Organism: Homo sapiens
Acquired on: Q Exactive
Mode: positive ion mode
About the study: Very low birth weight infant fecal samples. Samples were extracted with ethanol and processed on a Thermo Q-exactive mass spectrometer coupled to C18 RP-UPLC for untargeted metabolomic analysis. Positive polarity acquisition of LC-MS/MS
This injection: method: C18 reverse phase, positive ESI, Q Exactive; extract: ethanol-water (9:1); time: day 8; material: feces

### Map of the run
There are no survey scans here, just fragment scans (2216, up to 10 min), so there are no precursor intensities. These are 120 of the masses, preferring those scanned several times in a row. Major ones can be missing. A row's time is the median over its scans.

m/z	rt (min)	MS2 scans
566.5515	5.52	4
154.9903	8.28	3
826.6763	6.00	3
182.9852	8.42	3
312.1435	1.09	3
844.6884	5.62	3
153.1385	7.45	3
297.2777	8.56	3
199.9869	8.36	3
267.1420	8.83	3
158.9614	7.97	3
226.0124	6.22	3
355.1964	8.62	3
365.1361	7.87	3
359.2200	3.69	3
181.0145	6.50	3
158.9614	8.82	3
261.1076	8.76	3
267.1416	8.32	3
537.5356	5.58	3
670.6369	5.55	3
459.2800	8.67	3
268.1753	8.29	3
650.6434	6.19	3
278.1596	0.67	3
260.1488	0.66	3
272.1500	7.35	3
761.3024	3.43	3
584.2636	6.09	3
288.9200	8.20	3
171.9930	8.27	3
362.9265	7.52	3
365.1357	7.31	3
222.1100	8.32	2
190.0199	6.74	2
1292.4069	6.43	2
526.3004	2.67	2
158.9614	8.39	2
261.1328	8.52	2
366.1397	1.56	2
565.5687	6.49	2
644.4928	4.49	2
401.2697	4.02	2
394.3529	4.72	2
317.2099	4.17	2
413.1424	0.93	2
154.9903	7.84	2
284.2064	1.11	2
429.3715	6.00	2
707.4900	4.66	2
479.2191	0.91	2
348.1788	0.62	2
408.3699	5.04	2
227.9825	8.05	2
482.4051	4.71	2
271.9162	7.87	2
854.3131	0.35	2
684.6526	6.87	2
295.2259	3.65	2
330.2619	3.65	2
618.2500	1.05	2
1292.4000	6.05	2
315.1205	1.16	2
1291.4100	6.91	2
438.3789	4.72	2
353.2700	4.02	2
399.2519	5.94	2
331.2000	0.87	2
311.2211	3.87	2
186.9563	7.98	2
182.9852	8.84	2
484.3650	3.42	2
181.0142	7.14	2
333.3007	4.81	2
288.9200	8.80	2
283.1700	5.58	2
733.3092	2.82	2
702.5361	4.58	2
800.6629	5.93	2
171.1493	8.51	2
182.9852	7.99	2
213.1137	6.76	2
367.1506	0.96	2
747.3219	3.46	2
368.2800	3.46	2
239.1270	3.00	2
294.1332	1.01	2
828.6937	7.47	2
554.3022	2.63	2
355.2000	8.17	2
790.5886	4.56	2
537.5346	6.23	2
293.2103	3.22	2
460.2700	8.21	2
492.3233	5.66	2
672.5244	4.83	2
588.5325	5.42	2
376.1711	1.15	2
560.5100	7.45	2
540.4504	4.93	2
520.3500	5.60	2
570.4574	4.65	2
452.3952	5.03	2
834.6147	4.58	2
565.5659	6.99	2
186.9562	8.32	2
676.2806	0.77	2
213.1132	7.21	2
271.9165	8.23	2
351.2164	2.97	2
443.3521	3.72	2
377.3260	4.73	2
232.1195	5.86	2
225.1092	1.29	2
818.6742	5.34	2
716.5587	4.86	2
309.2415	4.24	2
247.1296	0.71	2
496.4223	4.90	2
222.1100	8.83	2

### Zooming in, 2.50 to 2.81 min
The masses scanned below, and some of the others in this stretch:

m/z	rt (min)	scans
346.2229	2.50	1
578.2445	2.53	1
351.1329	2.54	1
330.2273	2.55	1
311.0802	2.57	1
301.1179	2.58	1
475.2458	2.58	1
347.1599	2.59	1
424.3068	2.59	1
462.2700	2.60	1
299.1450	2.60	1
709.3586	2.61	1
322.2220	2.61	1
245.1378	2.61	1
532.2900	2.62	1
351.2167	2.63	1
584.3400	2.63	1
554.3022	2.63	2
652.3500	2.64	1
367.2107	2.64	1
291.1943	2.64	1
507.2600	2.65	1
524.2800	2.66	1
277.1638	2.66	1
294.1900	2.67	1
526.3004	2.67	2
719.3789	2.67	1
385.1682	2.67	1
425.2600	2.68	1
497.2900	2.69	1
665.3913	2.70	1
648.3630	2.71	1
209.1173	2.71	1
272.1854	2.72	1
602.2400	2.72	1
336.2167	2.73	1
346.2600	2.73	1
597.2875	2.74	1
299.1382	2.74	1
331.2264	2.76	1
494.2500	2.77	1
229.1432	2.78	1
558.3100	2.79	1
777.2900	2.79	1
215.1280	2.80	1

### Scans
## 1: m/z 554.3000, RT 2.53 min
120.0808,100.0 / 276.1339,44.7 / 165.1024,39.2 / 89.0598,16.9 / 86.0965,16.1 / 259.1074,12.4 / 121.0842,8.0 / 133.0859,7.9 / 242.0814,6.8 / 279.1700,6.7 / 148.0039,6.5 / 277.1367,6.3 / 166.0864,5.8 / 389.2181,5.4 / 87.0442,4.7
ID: Ion C29H40N5O6+, likely [M+H]+ of C29H39N5O6; structure open. (p = 0.97). Likely class: Polypeptides.
Possible structures for C29H39N5O6 [M+H]+ (probability): CC(C)CC(NC(=O)C(CCC(N)=O)NC(=O)C(N)Cc1ccccc1)C(=O)NC(Cc1ccccc1)C(=O)O (in silico), p=0.11; CCC(C)C(NC(=O)C(CCC(N)=O)NC(=O)C(N)Cc1ccccc1)C(=O)NC(Cc1ccccc1)C(=O)O (in silico), p=0.06; none of these, p=0.83
Peaks: 86.0965 = C5H12N+; 87.0442 = C4H7O2+; 120.0808 = C8H10N+; 165.1024 = C9H13N2O+; 166.0864 = C9H12NO2+; 242.0814 = C14H12NO3+; 259.1074 = C14H15N2O3+; 276.1339 = C14H18N3O3+; 279.1700 = C15H23N2O3+; 389.2181 = C20H29N4O4+

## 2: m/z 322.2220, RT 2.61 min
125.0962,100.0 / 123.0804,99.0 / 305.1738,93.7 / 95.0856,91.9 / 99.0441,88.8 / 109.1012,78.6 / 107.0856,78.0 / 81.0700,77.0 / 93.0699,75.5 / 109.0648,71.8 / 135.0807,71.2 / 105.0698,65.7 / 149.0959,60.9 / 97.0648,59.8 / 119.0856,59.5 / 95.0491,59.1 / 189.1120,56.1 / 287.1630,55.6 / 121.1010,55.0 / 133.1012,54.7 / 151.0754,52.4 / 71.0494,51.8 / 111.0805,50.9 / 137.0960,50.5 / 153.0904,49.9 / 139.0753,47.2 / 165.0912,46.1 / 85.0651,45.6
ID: Ion formula probably C15H32NO6+. (p = 0.56).
Peaks: 71.0494 = C4H7O+; 81.0700 = C6H9+; 85.0651 = C5H9O+; 93.0699 = C7H9+; 95.0491 = C6H7O+; 95.0856 = C7H11+; 97.0648 = C6H9O+; 99.0441 = C5H7O2+; 105.0698 = C8H9+; 107.0856 = C8H11+; 109.0648 = C7H9O+; 109.1012 = C8H13+; 111.0805 = C7H11O+; 119.0856 = C9H11+; 121.1010 = C9H13+; 123.0804 = C8H11O+; 125.0962 = C8H13O+; 133.1012 = C10H13+; 135.0807 = C9H11O+; 137.0960 = C9H13O+; 139.0753 = C8H11O2+; 149.0959 = C10H13O+; 151.0754 = C9H11O2+; 153.0904 = C9H13O2+; 165.0912 = C10H13O2+; 189.1120 = C9H17O4+

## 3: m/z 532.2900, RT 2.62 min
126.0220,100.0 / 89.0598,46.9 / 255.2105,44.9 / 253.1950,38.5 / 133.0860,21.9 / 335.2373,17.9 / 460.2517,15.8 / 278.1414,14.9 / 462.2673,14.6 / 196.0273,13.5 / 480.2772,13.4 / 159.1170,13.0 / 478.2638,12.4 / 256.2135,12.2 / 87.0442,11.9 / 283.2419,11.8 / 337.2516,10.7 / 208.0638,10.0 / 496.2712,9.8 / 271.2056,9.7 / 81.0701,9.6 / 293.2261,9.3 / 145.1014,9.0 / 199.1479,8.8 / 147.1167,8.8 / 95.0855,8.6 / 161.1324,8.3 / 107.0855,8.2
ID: Ion C26H46NO8S+, likely [M+H]+ of C26H45NO8S; structure open. (p = 0.88). Likely class: Steroids and steroid derivatives.
Peaks: 81.0701 = C6H9+; 87.0442 = C4H7O2+; 89.0598 = C4H9O2+; 95.0855 = C7H11+; 107.0855 = C8H11+; 126.0220 = C2H8NO3S+; 133.0860 = C6H13O3+; 145.1014 = C11H13+; 147.1167 = C11H15+; 159.1170 = C12H15+; 161.1324 = C12H17+; 196.0273 = C5H10NO5S+; 199.1479 = C15H19+; 208.0638 = C7H14NO4S+; 253.1950 = C19H25+; 255.2105 = C19H27+; 271.2056 = C19H27O+; 278.1414 = C12H24NO4S+; 283.2419 = C21H31+; 335.2373 = C24H31O+; 337.2516 = C24H33O+; 460.2517 = C26H38NO4S+; 478.2638 = C26H40NO5S+ (3 H2O lost); 496.2712 = C26H42NO6S+ (2 H2O lost)

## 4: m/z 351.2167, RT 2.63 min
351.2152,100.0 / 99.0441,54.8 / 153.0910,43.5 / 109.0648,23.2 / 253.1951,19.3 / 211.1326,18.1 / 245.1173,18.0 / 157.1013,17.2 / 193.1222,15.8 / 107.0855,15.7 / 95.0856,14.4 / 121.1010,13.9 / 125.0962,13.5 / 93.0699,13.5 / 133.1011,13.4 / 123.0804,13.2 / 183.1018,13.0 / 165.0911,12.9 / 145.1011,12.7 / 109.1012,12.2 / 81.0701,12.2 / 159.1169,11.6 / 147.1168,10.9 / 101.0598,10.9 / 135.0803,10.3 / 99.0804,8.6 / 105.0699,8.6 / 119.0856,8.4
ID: Composition C20H31O5+; not identified further. (p = 1.00).
Peaks: 81.0701 = C6H9+; 93.0699 = C7H9+; 95.0856 = C7H11+; 99.0441 = C5H7O2+; 99.0804 = C6H11O+; 101.0598 = C5H9O2+; 105.0699 = C8H9+; 107.0855 = C8H11+; 109.0648 = C7H9O+; 109.1012 = C8H13+; 119.0856 = C9H11+; 121.1010 = C9H13+; 123.0804 = C8H11O+; 125.0962 = C8H13O+; 133.1011 = C10H13+; 135.0803 = C9H11O+; 145.1011 = C11H13+; 147.1168 = C11H15+; 153.0910 = C9H13O2+; 157.1013 = C12H13+; 159.1169 = C12H15+; 165.0911 = C10H13O2+; 183.1018 = C10H15O3+; 193.1222 = C12H17O2+; 211.1326 = C12H19O3+; 253.1951 = C19H25+; 351.2152 = C20H31O5+ (precursor)

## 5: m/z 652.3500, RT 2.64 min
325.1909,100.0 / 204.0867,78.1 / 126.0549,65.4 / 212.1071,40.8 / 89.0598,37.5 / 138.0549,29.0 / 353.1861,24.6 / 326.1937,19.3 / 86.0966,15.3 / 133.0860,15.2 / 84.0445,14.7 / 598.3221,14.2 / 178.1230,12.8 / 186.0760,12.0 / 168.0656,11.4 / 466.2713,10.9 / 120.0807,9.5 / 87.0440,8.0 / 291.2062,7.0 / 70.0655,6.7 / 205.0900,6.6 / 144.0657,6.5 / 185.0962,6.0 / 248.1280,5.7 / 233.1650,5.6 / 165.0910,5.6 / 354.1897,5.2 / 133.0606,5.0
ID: Small ions: 144.0657 C6H10NO3+, 120.0807 C8H10N+, 89.0598 C4H9O2+, 87.0440 C4H7O2+, 86.0966 C5H12N+, 84.0445 C4H6NO+, 70.0655 C4H8N+. Formula: undetermined. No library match.

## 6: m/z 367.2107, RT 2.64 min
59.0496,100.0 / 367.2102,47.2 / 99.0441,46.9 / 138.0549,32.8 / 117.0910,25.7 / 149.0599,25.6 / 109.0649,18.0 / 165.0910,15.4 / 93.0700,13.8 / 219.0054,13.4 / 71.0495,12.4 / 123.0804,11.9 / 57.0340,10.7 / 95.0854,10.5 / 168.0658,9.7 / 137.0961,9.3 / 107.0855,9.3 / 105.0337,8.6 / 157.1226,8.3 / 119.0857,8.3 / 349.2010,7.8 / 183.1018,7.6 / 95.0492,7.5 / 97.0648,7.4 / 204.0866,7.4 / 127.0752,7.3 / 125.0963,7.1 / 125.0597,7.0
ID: Ion C20H31O6+, likely [M+H]+ of C20H30O6; structure open. A better scan would help confirm this. (p = 0.77).
Peaks: 57.0340 = C3H5O+; 59.0496 = C3H7O+; 71.0495 = C4H7O+; 93.0700 = C7H9+; 95.0492 = C6H7O+; 95.0854 = C7H11+; 97.0648 = C6H9O+; 99.0441 = C5H7O2+; 105.0337 = C7H5O+; 107.0855 = C8H11+; 109.0649 = C7H9O+; 117.0910 = C6H13O2+; 119.0857 = C9H11+; 123.0804 = C8H11O+; 125.0597 = C7H9O2+; 125.0963 = C8H13O+; 127.0752 = C7H11O2+; 137.0961 = C9H13O+; 149.0599 = C9H9O2+; 157.1226 = C9H17O2+; 165.0910 = C10H13O2+; 183.1018 = C10H15O3+; 349.2010 = C20H29O5+ (H2O lost); 367.2102 = C20H31O6+ (precursor)

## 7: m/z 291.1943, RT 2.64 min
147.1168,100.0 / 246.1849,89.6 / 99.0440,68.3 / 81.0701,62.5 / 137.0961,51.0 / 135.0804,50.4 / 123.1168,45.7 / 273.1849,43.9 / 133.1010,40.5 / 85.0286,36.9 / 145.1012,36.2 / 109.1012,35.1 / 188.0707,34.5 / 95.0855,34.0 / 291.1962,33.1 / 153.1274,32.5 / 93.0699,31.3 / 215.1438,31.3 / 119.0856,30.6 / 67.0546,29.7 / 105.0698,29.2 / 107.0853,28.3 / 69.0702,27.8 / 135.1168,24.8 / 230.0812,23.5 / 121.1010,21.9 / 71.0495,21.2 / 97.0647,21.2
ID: Ion C18H27O3+, likely [M+H]+ of C18H26O3; structure open. (p = 0.76).
Peaks: 67.0546 = C5H7+; 69.0702 = C5H9+; 71.0495 = C4H7O+; 81.0701 = C6H9+; 85.0286 = C4H5O2+; 93.0699 = C7H9+; 95.0855 = C7H11+; 97.0647 = C6H9O+; 99.0440 = C5H7O2+; 105.0698 = C8H9+; 107.0853 = C8H11+; 109.1012 = C8H13+; 119.0856 = C9H11+; 121.1010 = C9H13+; 123.1168 = C9H15+; 133.1010 = C10H13+; 135.0804 = C9H11O+; 135.1168 = C10H15+; 137.0961 = C9H13O+; 145.1012 = C11H13+; 147.1168 = C11H15+; 153.1274 = C10H17O+; 215.1438 = C15H19O+ (C3H8O2 lost); 273.1849 = C18H25O2+ (H2O lost); 291.1962 = C18H27O3+ (precursor)

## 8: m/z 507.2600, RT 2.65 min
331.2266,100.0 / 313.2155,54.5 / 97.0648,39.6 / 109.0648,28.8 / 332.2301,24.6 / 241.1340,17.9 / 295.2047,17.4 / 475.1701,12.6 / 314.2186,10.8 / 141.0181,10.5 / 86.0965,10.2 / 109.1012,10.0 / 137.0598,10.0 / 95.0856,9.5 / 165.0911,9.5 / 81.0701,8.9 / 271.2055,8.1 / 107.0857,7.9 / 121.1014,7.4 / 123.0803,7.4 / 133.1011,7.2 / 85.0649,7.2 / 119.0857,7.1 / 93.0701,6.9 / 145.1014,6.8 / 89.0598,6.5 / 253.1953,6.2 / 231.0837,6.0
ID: Precursor loses C6H8O6 to 331.2266. Small ions: 145.1014 C11H13+, 133.1011 C10H13+, 121.1014 C9H13+, 119.0857 C9H11+, 109.1012 C8H13+, 107.0857 C8H11+, 95.0856 C7H11+, 93.0701 C7H9+, 89.0598 C4H9O2+, 86.0965 C5H12N+, 81.0701 C6H9+. Formula: undetermined. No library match.

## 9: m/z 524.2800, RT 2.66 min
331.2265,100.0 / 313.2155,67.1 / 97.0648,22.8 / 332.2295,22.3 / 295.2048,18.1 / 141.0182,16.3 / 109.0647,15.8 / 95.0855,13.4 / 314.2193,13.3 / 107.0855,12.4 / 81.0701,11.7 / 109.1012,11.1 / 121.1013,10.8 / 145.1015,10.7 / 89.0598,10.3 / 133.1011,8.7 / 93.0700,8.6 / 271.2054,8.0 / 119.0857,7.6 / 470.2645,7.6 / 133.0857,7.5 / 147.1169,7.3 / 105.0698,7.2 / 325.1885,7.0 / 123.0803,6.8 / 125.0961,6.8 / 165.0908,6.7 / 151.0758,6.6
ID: Small ions: 147.1169 C11H15+, 145.1015 C11H13+, 133.1011 C10H13+, 121.1013 C9H13+, 119.0857 C9H11+, 109.1012 C8H13+, 107.0855 C8H11+, 105.0698 C8H9+, 95.0855 C7H11+, 93.0700 C7H9+, 89.0598 C4H9O2+, 81.0701 C6H9+. Formula: undetermined. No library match.

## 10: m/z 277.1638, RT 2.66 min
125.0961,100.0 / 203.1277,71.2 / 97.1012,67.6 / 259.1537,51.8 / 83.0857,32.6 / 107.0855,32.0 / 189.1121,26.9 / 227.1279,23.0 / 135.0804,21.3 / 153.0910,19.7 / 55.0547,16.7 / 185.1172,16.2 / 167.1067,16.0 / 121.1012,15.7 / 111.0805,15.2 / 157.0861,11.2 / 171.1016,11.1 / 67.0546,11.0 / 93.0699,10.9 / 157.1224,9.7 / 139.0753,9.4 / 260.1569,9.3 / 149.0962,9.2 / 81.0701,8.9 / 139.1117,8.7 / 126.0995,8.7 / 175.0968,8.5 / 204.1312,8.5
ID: Ion C13H25O6+, likely [M+H]+ of C13H24O6; structure open. (p = 0.97).
Possible structures for C13H24O6 [M+H]+ (probability): 9-O-(2,3-dihydroxypropyl) 1-O-methyl nonanedioate, COC(=O)CCCCCCCC(=O)OCC(O)CO (in silico), p=0.14; none of these, p=0.86
Peaks: 55.0547 = C4H7+; 67.0546 = C5H7+; 81.0701 = C6H9+; 83.0857 = C6H11+; 93.0699 = C7H9+; 97.1012 = C7H13+; 107.0855 = C8H11+; 111.0805 = C7H11O+; 121.1012 = C9H13+; 125.0961 = C8H13O+; 135.0804 = C9H11O+; 139.0753 = C8H11O2+; 139.1117 = C9H15O+; 149.0962 = C10H13O+; 157.0861 = C8H13O3+; 157.1224 = C9H17O2+; 167.1067 = C10H15O2+; 171.1016 = C9H15O3+; 175.0968 = C8H15O4+; 185.1172 = C10H17O3+ (C3H8O3 lost); 189.1121 = C9H17O4+ (C4H8O2 lost); 203.1277 = C10H19O4+ (C3H6O2 lost); 227.1279 = C12H19O4+; 259.1537 = C13H23O5+ (H2O lost)

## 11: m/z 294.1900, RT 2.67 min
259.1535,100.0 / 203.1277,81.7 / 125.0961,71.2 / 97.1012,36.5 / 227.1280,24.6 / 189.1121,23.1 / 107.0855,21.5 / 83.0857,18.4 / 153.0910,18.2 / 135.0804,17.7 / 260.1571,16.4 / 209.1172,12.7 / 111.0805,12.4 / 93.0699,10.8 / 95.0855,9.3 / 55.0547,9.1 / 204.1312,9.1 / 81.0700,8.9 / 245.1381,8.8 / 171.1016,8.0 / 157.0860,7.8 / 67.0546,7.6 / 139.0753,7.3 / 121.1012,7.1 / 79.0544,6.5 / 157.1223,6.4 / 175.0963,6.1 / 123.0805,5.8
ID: Comes out with scan 10, and together they fit one molecule, C13H24O6, as [M+H]+ there and [M+NH4]+ here. Likely the lipid MG 10:1;O2 (C13H24O6, [M+NH4]+). (p = 0.74).
Peaks: 55.0547 = C4H7+; 67.0546 = C5H7+; 79.0544 = C6H7+; 81.0700 = C6H9+; 83.0857 = C6H11+; 93.0699 = C7H9+; 95.0855 = C7H11+; 97.1012 = C7H13+; 107.0855 = C8H11+; 111.0805 = C7H11O+; 121.1012 = C9H13+; 123.0805 = C8H11O+; 125.0961 = C8H13O+; 135.0804 = C9H11O+; 139.0753 = C8H11O2+; 153.0910 = C9H13O2+; 157.0860 = C8H13O3+; 157.1223 = C9H17O2+; 175.0963 = C8H15O4+; 189.1121 = C9H17O4+; 203.1277 = C10H19O4+ (C3H9NO2 lost); 209.1172 = C12H17O3+; 227.1280 = C12H19O4+; 245.1381 = C12H21O5+; 259.1535 = C13H23O5+ (H2O + NH3 lost)

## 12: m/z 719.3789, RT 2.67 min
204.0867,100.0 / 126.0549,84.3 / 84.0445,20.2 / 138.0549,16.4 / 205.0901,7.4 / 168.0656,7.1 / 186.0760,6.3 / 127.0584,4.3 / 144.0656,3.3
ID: Ion formula probably C34H59N2O12S+. (p = 0.50).
Peaks: 84.0445 = C4H6NO+; 126.0549 = C6H8NO2+; 138.0549 = C7H8NO2+; 168.0656 = C8H10NO3+; 186.0760 = C8H12NO4+; 204.0867 = C8H14NO5+

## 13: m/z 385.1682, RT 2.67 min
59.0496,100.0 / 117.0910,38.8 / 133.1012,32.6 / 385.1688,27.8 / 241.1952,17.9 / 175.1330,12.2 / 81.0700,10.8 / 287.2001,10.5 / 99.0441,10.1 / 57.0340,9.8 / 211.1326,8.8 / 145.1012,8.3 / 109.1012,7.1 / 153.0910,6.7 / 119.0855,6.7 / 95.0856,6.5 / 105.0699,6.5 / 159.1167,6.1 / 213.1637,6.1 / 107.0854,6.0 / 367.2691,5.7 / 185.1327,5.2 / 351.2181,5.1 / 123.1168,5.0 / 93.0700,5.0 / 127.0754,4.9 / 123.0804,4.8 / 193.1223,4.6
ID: Small ions: 159.1167 C12H15+, 145.1012 C11H13+, 133.1012 C10H13+, 119.0855 C9H11+, 109.1012 C8H13+, 107.0854 C8H11+, 105.0699 C8H9+, 95.0856 C7H11+, 81.0700 C6H9+, 59.0496 C3H7O+, 57.0340 C3H5O+. Candidate ion formulas, none certain: C19H29O6S+ 0.41. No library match.

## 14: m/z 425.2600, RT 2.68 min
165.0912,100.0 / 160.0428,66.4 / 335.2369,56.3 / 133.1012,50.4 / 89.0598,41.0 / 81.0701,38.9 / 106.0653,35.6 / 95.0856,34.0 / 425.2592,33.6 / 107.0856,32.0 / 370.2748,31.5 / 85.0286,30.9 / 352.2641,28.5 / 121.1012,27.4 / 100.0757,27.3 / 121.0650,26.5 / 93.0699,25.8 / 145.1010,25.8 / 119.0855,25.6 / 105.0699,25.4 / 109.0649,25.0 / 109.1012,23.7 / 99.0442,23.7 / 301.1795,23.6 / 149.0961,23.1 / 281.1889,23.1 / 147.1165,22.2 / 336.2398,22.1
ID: Small ions: 147.1165 C11H15+, 145.1010 C11H13+, 133.1012 C10H13+, 121.1012 C9H13+, 119.0855 C9H11+, 109.1012 C8H13+, 107.0856 C8H11+, 106.0653 C7H8N+, 105.0699 C8H9+, 95.0856 C7H11+, 93.0699 C7H9+, 89.0598 C4H9O2+, 85.0286 C4H5O2+, 81.0701 C6H9+. Formula: undetermined. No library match.

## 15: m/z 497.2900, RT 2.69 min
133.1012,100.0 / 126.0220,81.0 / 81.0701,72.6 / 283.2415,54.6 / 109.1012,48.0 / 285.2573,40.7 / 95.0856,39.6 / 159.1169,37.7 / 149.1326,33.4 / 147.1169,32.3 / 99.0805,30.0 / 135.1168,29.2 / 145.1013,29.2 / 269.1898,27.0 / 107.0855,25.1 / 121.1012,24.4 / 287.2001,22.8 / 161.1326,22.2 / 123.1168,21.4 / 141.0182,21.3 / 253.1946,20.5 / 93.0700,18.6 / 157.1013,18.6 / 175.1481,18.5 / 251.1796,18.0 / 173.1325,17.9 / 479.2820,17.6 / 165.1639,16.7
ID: Precursor loses H2O to 479.2820. Small ions: 173.1325 C13H17+, 165.1639 C12H21+, 161.1326 C12H17+, 159.1169 C12H15+, 157.1013 C12H13+, 149.1326 C11H17+, 147.1169 C11H15+, 145.1013 C11H13+, 135.1168 C10H15+, 133.1012 C10H13+, 123.1168 C9H15+, 121.1012 C9H13+, 109.1012 C8H13+, 107.0855 C8H11+, 95.0856 C7H11+, 93.0700 C7H9+, 81.0701 C6H9+. Candidate ion formulas, none certain: C23H46O9P+ 0.22. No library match.

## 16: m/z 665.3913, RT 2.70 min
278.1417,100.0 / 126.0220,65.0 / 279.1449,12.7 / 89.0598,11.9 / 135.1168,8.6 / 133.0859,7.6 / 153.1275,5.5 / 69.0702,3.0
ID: Small ions: 135.1168 C10H15+, 89.0598 C4H9O2+. Formula: undetermined. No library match.

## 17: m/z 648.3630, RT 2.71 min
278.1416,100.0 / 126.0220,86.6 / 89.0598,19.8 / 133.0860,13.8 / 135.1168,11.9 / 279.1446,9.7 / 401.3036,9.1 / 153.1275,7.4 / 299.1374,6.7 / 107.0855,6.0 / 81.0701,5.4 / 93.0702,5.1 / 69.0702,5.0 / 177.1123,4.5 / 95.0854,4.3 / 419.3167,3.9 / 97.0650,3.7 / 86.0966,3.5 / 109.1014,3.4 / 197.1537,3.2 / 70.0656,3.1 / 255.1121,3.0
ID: Small ions: 135.1168 C10H15+, 107.0855 C8H11+, 93.0702 C7H9+, 89.0598 C4H9O2+, 81.0701 C6H9+, 69.0702 C5H9+. Formula: undetermined. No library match.

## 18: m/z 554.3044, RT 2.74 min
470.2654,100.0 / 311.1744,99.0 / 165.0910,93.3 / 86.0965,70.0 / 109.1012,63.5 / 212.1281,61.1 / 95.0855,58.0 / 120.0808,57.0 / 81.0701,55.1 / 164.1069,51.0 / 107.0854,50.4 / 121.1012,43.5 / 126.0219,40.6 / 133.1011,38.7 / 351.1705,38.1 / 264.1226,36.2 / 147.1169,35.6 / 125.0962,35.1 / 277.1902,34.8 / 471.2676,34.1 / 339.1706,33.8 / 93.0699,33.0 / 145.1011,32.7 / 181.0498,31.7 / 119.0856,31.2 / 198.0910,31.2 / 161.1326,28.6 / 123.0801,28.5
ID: Small ions: 161.1326 C12H17+, 147.1169 C11H15+, 145.1011 C11H13+, 133.1011 C10H13+, 121.1012 C9H13+, 120.0808 C8H10N+, 119.0856 C9H11+, 109.1012 C8H13+, 107.0854 C8H11+, 95.0855 C7H11+, 93.0699 C7H9+, 86.0965 C5H12N+, 81.0701 C6H9+. Formula: undetermined. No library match.

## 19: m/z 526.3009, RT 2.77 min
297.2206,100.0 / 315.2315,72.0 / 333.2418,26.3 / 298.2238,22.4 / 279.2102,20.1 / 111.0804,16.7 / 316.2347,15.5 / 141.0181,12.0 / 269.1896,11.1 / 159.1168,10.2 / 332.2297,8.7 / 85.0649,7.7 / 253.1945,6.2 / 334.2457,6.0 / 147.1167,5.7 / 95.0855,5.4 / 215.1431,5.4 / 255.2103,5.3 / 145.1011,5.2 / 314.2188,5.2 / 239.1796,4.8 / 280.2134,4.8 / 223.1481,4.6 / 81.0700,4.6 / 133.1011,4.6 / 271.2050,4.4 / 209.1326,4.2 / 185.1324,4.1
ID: Ion C27H44NO9+, likely [M+NH4]+ of C27H40O9; structure open. (p = 0.98). Likely class: Steroids and steroid derivatives.
Peaks: 81.0700 = C6H9+; 85.0649 = C5H9O+; 95.0855 = C7H11+; 111.0804 = C7H11O+; 133.1011 = C10H13+; 141.0181 = C6H5O4+; 145.1011 = C11H13+; 147.1167 = C11H15+; 159.1168 = C12H15+; 185.1324 = C14H17+; 209.1326 = C16H17+; 215.1431 = C15H19O+; 223.1481 = C17H19+; 239.1796 = C18H23+; 253.1945 = C19H25+; 255.2103 = C19H27+; 269.1896 = C19H25O+; 271.2050 = C19H27O+; 279.2102 = C21H27+; 297.2206 = C21H29O+; 315.2315 = C21H31O2+; 333.2418 = C21H33O3+

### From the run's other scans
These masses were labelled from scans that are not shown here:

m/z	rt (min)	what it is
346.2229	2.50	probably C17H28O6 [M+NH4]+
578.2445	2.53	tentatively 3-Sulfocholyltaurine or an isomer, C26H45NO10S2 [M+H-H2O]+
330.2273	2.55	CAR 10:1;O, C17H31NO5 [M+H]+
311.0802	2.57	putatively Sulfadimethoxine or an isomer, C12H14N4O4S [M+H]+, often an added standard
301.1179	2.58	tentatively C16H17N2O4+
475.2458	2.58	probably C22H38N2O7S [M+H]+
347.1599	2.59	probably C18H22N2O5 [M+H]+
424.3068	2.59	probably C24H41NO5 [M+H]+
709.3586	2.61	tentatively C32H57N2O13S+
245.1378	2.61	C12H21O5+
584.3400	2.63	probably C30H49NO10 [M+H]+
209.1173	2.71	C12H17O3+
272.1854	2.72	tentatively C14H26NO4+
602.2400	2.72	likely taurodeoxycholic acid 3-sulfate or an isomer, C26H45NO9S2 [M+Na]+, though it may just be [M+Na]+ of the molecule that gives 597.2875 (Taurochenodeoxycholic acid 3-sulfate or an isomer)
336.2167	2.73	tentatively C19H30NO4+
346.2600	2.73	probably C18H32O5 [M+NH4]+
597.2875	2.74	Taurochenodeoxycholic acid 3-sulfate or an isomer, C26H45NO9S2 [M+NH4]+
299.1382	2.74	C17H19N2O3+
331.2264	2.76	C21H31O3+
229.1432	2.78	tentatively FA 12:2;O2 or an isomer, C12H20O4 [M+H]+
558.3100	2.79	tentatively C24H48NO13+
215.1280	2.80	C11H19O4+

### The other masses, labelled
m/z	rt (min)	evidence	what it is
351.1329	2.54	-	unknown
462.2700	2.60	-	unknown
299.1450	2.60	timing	probably [M+Na]+ of the molecule that gives 294.1900 (likely MG 10:1;O2)
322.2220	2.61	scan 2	tentatively C15H32NO6+
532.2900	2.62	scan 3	probably C26H45NO8S [M+H]+
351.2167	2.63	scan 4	C20H31O5+
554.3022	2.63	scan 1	probably C29H39N5O6 [M+H]+
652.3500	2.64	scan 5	unknown
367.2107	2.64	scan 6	probably C20H30O6 [M+H]+
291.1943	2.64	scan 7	probably C18H26O3 [M+H]+
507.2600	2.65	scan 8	unknown
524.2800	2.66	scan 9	unknown
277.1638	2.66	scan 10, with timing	probably [M+H]+ of the molecule that gives 294.1900 (likely MG 10:1;O2)
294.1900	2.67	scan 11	likely MG 10:1;O2, C13H24O6 [M+NH4]+
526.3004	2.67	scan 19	probably C27H40O9 [M+NH4]+
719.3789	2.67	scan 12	tentatively C34H59N2O12S+
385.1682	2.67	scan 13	unknown
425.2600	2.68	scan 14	unknown
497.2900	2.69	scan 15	unknown
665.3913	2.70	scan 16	unknown
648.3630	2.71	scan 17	unknown
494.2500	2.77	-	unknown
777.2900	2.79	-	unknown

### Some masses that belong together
- At 2.67 min, 3 masses probably come from one molecule, likely MG 10:1;O2 (C13H24O6): 294.1900 [M+NH4]+, 277.1638 [M+H]+ and 299.1450 [M+Na]+.